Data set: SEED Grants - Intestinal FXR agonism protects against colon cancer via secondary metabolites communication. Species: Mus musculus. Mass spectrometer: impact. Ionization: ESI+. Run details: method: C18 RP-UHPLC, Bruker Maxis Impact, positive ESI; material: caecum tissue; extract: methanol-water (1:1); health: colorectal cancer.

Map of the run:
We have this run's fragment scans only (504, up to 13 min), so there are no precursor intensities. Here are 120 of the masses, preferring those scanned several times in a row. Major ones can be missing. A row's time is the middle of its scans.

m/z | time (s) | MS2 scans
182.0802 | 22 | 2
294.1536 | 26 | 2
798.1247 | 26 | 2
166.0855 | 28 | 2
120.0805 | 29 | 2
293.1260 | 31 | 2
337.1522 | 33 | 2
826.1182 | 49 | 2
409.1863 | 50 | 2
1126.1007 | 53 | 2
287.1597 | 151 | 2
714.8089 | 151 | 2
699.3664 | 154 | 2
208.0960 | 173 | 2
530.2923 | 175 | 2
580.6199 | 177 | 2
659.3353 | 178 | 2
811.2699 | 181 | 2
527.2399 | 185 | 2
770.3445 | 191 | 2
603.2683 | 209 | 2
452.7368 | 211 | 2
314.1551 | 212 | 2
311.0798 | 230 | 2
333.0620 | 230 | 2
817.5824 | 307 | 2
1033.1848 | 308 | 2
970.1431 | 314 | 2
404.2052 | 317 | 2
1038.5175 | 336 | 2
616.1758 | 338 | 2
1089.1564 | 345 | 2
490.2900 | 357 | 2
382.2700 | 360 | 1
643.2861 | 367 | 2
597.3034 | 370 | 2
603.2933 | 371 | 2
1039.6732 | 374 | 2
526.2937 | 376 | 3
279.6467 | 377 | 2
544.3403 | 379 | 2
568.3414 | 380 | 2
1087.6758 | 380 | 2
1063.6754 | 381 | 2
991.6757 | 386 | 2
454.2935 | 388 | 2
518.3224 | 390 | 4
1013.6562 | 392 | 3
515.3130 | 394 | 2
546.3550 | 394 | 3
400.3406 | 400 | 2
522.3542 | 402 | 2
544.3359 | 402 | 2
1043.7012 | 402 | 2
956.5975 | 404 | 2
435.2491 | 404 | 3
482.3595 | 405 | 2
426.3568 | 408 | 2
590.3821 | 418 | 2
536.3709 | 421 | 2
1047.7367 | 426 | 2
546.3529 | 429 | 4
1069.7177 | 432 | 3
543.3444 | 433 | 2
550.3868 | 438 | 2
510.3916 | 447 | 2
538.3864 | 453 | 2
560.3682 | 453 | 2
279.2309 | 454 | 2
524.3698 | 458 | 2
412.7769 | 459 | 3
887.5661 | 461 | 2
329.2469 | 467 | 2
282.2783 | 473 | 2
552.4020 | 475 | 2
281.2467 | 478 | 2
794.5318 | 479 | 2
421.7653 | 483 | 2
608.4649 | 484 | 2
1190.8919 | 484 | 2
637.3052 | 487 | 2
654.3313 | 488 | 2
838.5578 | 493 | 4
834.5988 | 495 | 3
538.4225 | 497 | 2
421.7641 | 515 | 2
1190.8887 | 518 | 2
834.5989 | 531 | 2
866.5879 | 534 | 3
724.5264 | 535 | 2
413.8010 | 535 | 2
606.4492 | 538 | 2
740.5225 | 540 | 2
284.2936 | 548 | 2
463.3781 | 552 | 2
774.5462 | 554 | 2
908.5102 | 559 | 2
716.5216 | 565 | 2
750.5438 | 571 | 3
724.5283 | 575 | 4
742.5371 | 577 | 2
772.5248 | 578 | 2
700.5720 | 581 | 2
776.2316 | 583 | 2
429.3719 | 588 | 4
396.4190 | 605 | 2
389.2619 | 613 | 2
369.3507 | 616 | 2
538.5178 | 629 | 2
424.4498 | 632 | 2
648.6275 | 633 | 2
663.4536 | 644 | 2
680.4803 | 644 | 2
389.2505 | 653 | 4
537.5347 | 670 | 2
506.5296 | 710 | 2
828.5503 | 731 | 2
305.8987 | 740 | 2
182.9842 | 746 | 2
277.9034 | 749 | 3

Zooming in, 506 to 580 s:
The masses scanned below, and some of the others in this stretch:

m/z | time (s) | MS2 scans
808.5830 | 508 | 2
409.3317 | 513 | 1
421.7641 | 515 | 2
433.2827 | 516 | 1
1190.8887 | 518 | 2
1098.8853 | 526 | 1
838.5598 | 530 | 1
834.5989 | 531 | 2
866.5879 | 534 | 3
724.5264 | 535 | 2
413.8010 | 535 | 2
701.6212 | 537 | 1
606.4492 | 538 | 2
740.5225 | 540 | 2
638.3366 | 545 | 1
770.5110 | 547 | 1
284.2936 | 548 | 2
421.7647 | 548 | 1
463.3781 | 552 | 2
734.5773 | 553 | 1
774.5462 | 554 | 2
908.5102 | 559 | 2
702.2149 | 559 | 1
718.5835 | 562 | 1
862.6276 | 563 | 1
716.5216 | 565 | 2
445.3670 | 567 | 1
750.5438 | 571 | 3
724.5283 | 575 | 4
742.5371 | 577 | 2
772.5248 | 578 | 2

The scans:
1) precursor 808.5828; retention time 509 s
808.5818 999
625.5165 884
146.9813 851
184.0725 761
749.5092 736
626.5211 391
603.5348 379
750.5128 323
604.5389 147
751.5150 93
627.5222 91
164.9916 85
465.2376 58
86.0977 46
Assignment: Probably PC 36:2, C44H84NO8P, as [M+Na]+. Another ion of the same compound would help confirm this. Confidence 0.80.
Assigned peaks:
146.9813 = C2H5NaO4P+
164.9916 = C2H7NaO5P+
465.2376 = C23H39NaO6P+
749.5092 = C41H75NaO8P+ loss of C3H9N
808.5818 = C44H84NNaO8P+ precursor

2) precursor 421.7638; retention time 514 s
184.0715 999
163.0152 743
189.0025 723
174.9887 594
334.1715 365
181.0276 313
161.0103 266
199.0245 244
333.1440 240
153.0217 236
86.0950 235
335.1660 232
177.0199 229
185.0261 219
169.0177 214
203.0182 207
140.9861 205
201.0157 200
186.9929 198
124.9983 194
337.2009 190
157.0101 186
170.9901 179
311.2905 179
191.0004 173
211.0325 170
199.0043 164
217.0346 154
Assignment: By mass alone: 86.0950 C5H12N+.

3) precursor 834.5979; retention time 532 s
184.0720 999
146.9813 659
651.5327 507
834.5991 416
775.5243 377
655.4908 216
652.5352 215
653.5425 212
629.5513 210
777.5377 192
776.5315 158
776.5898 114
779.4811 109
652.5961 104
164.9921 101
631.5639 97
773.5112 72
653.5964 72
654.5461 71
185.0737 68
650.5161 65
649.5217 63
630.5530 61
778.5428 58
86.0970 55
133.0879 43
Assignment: Probably PC 40:6, C48H84NO8P, as [M+H]+. Another ion of the same compound would help confirm this. Confidence 0.71.
Assigned peaks:
86.0970 = C5H12N+
631.5639 = C41H75O4+
775.5243 = C45H76O8P+ loss of C3H9N
776.5315 = C45H77O8P+•
776.5898 = C46H83NO6P+ loss of C2H2O2
777.5377 = C45H78O8P+ loss of C3H7N
834.5991 = C48H85NO8P+ precursor

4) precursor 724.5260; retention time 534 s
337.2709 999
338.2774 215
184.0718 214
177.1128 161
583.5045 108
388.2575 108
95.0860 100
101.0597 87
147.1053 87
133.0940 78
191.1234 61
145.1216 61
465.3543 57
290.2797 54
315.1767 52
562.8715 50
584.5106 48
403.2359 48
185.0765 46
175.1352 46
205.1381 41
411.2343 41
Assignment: Best ion formula, uncertain: C41H75NO7P+. Confidence 0.86.
Assigned peaks:
95.0860 = C7H11+
101.0597 = C5H9O2+
145.1216 = C8H17O2+
337.2709 = C21H37O3+
388.2575 = C20H39NO4P+
583.5045 = C39H67O3+ loss of C2H8NO4P

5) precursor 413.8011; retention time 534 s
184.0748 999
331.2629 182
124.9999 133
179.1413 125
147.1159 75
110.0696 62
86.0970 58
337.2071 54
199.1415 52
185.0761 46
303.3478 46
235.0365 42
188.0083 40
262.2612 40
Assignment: By mass alone: 147.1159 C11H15+, 86.0970 C5H12N+.

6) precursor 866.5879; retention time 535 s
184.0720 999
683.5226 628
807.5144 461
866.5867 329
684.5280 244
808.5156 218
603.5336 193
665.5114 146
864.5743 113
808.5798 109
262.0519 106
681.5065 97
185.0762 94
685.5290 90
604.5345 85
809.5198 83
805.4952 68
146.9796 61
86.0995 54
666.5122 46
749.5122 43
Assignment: Tentatively the lipid PC 40:6;O2 (C48H84NO10P, [M+H]+). A better scan would help confirm this. Confidence 0.70.
Assigned peaks:
603.5336 = C39H71O4+
807.5144 = C45H76O10P+ loss of C3H9N
808.5798 = C46H83NO8P+ loss of C2H2O2
866.5867 = C48H85NO10P+ precursor

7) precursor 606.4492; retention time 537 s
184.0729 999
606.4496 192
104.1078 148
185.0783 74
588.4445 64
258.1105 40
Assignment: Lipid: LPC 24:1 (C32H64NO7P, [M+H]+). The chain is known only by its carbons and double bonds.
Assigned peaks:
104.1078 = C5H14NO+
606.4496 = C32H65NO7P+ precursor

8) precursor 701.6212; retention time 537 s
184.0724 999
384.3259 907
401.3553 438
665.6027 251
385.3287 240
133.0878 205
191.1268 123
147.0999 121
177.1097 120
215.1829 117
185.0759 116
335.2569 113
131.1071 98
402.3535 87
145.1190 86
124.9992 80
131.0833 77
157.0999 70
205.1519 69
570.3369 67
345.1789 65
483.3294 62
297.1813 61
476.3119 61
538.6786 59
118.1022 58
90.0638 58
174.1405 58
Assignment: Precursor loses 2 H2O to 665.6027. By mass alone: 131.1071 C7H15O2+.

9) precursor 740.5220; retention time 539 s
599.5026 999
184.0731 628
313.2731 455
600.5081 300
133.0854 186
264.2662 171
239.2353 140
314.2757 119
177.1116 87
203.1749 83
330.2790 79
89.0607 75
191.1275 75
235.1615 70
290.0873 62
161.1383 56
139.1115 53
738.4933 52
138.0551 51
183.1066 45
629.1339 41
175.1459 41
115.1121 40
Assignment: Ion formula C41H75NO8P+; adduct and structure open. Confidence 1.00. Class: Glycerophospholipids.
Assigned peaks:
115.1121 = C7H15O+
138.0551 = C7H8NO2+
139.1115 = C9H15O+
191.1275 = C9H19O4+
239.2353 = C16H31O+
264.2662 = C18H34N+
313.2731 = C19H37O3+
330.2790 = C22H36NO+
599.5026 = C39H67O4+ loss of C2H8NO4P

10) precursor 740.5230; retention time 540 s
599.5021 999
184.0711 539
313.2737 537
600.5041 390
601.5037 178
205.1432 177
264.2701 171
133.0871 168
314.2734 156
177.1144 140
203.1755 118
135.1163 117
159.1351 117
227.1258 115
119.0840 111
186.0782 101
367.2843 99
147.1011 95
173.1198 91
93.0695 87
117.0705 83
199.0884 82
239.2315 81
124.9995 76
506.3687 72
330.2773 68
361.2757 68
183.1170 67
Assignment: Ion formula C41H75NO8P+; adduct and structure open. Confidence 1.00. Class: Glycerophospholipids.
Assigned peaks:
93.0695 = C7H9+
117.0705 = C9H9+
119.0840 = C9H11+
124.9995 = C2H6O4P+
135.1163 = C10H15+
147.1011 = C7H15O3+
183.1170 = C14H15+
205.1432 = C10H21O4+
227.1258 = C12H19O4+
313.2737 = C19H37O3+
330.2773 = C22H36NO+
367.2843 = C22H39O4+
599.5021 = C39H67O4+ loss of C2H8NO4P

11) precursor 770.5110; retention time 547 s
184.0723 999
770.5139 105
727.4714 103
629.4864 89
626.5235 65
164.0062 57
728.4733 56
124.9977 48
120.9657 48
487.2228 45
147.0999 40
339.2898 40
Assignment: Best ion formula, uncertain: C45H73NO7P+. A better scan would help confirm this. Confidence 0.69.
Assigned peaks:
339.2898 = C21H39O3+
487.2228 = C27H36O6P+
727.4714 = C43H68O7P+ loss of C2H5N
770.5139 = C45H73NO7P+ precursor

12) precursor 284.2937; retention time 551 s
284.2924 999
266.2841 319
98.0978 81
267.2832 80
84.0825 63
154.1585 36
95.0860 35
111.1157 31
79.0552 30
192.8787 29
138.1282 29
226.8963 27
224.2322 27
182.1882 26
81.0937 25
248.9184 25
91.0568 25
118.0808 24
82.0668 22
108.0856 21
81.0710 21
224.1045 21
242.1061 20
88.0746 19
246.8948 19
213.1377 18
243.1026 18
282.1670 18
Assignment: C18H38NO+; most likely C18H37NO as [M+H]+. No structure assigned. Confidence 0.90.
Assigned peaks:
79.0552 = C6H7+
88.0746 = C4H10NO+ loss of C14H28
95.0860 = C7H11+
111.1157 = C8H15+ loss of C10H23NO
138.1282 = C9H16N+
154.1585 = C10H20N+ loss of C8H18O
266.2841 = C18H36N+ loss of H2O
284.2924 = C18H38NO+ precursor

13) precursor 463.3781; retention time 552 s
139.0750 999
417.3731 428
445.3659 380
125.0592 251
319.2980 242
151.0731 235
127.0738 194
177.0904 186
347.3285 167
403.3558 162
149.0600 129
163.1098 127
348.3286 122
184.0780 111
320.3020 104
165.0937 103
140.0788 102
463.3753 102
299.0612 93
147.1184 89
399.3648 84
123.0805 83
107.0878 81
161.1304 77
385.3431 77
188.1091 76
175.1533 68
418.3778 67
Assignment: Ion formula C29H51O4+; adduct and structure open. Confidence 0.92.
Assigned peaks:
123.0805 = C8H11O+
125.0592 = C7H9O2+
127.0738 = C7H11O2+
139.0750 = C8H11O2+
149.0600 = C9H9O2+
177.0904 = C11H13O2+
319.2980 = C22H39O+ loss of C7H12O3
347.3285 = C24H43O+ loss of C5H8O3
385.3431 = C27H45O+ loss of C2H6O3
403.3558 = C27H47O2+ loss of C2H4O2
417.3731 = C28H49O2+ loss of CH2O2
445.3659 = C29H49O3+ loss of H2O
463.3753 = C29H51O4+ precursor

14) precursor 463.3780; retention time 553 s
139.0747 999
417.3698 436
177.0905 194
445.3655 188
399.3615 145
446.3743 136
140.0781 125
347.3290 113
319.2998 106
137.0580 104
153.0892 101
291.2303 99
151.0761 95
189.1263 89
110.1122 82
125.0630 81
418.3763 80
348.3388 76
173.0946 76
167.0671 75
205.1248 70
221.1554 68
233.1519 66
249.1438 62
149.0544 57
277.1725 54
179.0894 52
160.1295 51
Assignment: Best ion formula, uncertain: C29H51O4+. Confidence 0.83.
Assigned peaks:
139.0747 = C8H11O2+
151.0761 = C9H11O2+
173.0946 = C12H13O+
177.0905 = C11H13O2+
189.1263 = C13H17O+
233.1519 = C15H21O2+
291.2303 = C19H31O2+ loss of C10H20O2
319.2998 = C22H39O+ loss of C7H12O3
347.3290 = C24H43O+ loss of C5H8O3
399.3615 = C28H47O+ loss of CH2O2 + H2O
417.3698 = C28H49O2+ loss of CH2O2
445.3655 = C29H49O3+ loss of H2O
446.3743 = C29H50O3+•

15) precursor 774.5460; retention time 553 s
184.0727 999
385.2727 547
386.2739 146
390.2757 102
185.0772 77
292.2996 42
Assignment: Ion formula C45H77NO7P+; adduct and structure open. Confidence 1.00. Class: Glycerophospholipids.
Assigned peaks:
292.2996 = C20H38N+

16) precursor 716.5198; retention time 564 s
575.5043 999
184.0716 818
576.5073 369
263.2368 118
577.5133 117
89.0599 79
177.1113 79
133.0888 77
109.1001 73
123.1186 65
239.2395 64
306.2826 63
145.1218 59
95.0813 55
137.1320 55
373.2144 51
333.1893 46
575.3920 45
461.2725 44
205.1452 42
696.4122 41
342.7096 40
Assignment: Ion formula C39H75NO8P+; adduct and structure open. Confidence 1.00.
Assigned peaks:
109.1001 = C8H13+
137.1320 = C10H17+
145.1218 = C8H17O2+
263.2368 = C18H31O+
575.5043 = C37H67O4+ loss of C2H8NO4P

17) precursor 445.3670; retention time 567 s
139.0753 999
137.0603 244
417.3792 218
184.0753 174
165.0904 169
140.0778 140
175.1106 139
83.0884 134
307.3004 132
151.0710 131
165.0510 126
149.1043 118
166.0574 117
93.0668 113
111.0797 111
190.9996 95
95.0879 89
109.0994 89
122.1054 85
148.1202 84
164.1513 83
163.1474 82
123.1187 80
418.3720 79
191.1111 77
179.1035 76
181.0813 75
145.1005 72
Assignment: Best ion formula, uncertain: C29H49O3+. Confidence 0.56.
Assigned peaks:
111.0797 = C7H11O+
137.0603 = C8H9O2+
139.0753 = C8H11O2+
145.1005 = C11H13+
163.1474 = C12H19+
165.0904 = C10H13O2+
175.1106 = C12H15O+
307.3004 = C21H39O+ loss of C8H10O2

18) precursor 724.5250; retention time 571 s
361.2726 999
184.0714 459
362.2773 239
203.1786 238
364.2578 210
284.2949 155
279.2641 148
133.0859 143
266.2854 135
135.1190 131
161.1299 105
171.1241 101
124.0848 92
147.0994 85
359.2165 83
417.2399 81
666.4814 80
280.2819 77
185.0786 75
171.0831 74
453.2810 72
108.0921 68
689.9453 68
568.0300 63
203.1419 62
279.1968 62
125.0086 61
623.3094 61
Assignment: Ion formula C41H75NO7P+; adduct and structure open. Confidence 0.99. Class: Glycerophospholipids.
Assigned peaks:
203.1419 = C14H19O+
203.1786 = C15H23+
266.2854 = C18H36N+
284.2949 = C18H38NO+
359.2165 = C15H36O7P+
361.2726 = C23H37O3+
364.2578 = C18H39NO4P+
417.2399 = C21H38O6P+
666.4814 = C38H69NO6P+ loss of C3H6O

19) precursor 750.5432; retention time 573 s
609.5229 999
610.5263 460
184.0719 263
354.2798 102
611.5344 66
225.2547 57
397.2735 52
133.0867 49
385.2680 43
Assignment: Ion formula C43H77NO7P+; adduct and structure open. Confidence 0.99. Class: Glycerophospholipids.
Assigned peaks:
354.2798 = C24H36NO+
385.2680 = C18H42O6P+
397.2735 = C26H37O3+
609.5229 = C41H69O3+ loss of C2H8NO4P

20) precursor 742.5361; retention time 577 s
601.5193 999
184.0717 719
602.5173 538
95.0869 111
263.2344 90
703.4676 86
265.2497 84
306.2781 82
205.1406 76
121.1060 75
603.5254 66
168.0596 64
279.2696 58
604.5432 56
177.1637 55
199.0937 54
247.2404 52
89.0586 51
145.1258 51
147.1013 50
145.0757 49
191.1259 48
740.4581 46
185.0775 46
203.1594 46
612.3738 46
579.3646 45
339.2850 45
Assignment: Ion formula C41H77NO8P+; adduct and structure open. Confidence 0.99. Class: Glycerophospholipids.
Assigned peaks:
147.1013 = C7H15O3+
177.1637 = C13H21+
191.1259 = C9H19O4+
247.2404 = C18H31+
263.2344 = C18H31O+
279.2696 = C19H35O+
306.2781 = C20H36NO+
601.5193 = C39H69O4+ loss of C2H8NO4P

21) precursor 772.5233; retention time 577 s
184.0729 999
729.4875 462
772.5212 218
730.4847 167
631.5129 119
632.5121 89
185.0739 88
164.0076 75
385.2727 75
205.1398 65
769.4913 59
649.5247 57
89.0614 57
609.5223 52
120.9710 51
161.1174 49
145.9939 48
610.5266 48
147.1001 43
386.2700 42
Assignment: Best ion formula, uncertain: C43H76NNaO7P+. Confidence 0.69. Class: Glycerophospholipids.
Assigned peaks:
147.1001 = C7H15O3+
161.1174 = C8H17O3+
164.0076 = C2H8NNaO4P+
730.4847 = C41H72NaO7P+•
772.5212 = C43H76NNaO7P+ precursor

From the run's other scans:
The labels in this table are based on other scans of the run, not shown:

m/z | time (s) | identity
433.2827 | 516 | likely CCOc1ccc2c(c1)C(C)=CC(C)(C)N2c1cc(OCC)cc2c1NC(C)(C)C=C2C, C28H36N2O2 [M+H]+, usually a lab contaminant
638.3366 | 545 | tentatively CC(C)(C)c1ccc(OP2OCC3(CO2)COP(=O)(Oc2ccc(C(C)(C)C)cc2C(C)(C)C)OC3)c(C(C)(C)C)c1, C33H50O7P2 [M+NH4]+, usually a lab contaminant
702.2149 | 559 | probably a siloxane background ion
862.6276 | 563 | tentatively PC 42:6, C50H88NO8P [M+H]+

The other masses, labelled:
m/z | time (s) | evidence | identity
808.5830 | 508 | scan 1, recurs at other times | likely PC 36:2, C44H84NO8P [M+Na]+ (perhaps background, or a peak's tail)
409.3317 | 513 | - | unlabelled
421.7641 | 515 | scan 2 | unlabelled
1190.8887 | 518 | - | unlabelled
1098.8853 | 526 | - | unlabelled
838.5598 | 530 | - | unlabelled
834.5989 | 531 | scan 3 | likely PC 40:6, C48H84NO8P [M+H]+
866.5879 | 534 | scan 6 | tentatively PC 40:6;O2, C48H84NO10P [M+H]+
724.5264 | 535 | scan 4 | tentatively C41H75NO7P+
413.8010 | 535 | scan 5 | unlabelled
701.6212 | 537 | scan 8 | unlabelled
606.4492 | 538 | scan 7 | LPC 24:1, C32H64NO7P [M+H]+
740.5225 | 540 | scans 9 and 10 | C41H75NO8P+
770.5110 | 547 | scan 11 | tentatively C45H73NO7P+
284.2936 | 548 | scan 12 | probably C18H37NO [M+H]+
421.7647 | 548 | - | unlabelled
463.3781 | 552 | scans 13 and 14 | C29H51O4+
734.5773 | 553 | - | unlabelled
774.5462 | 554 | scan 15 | C45H77NO7P+
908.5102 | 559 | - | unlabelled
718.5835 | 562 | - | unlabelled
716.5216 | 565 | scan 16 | C39H75NO8P+
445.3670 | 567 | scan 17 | tentatively C29H49O3+
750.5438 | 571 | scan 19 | C43H77NO7P+
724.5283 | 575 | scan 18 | C41H75NO7P+
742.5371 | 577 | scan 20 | C41H77NO8P+
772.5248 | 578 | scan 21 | tentatively C43H76NNaO7P+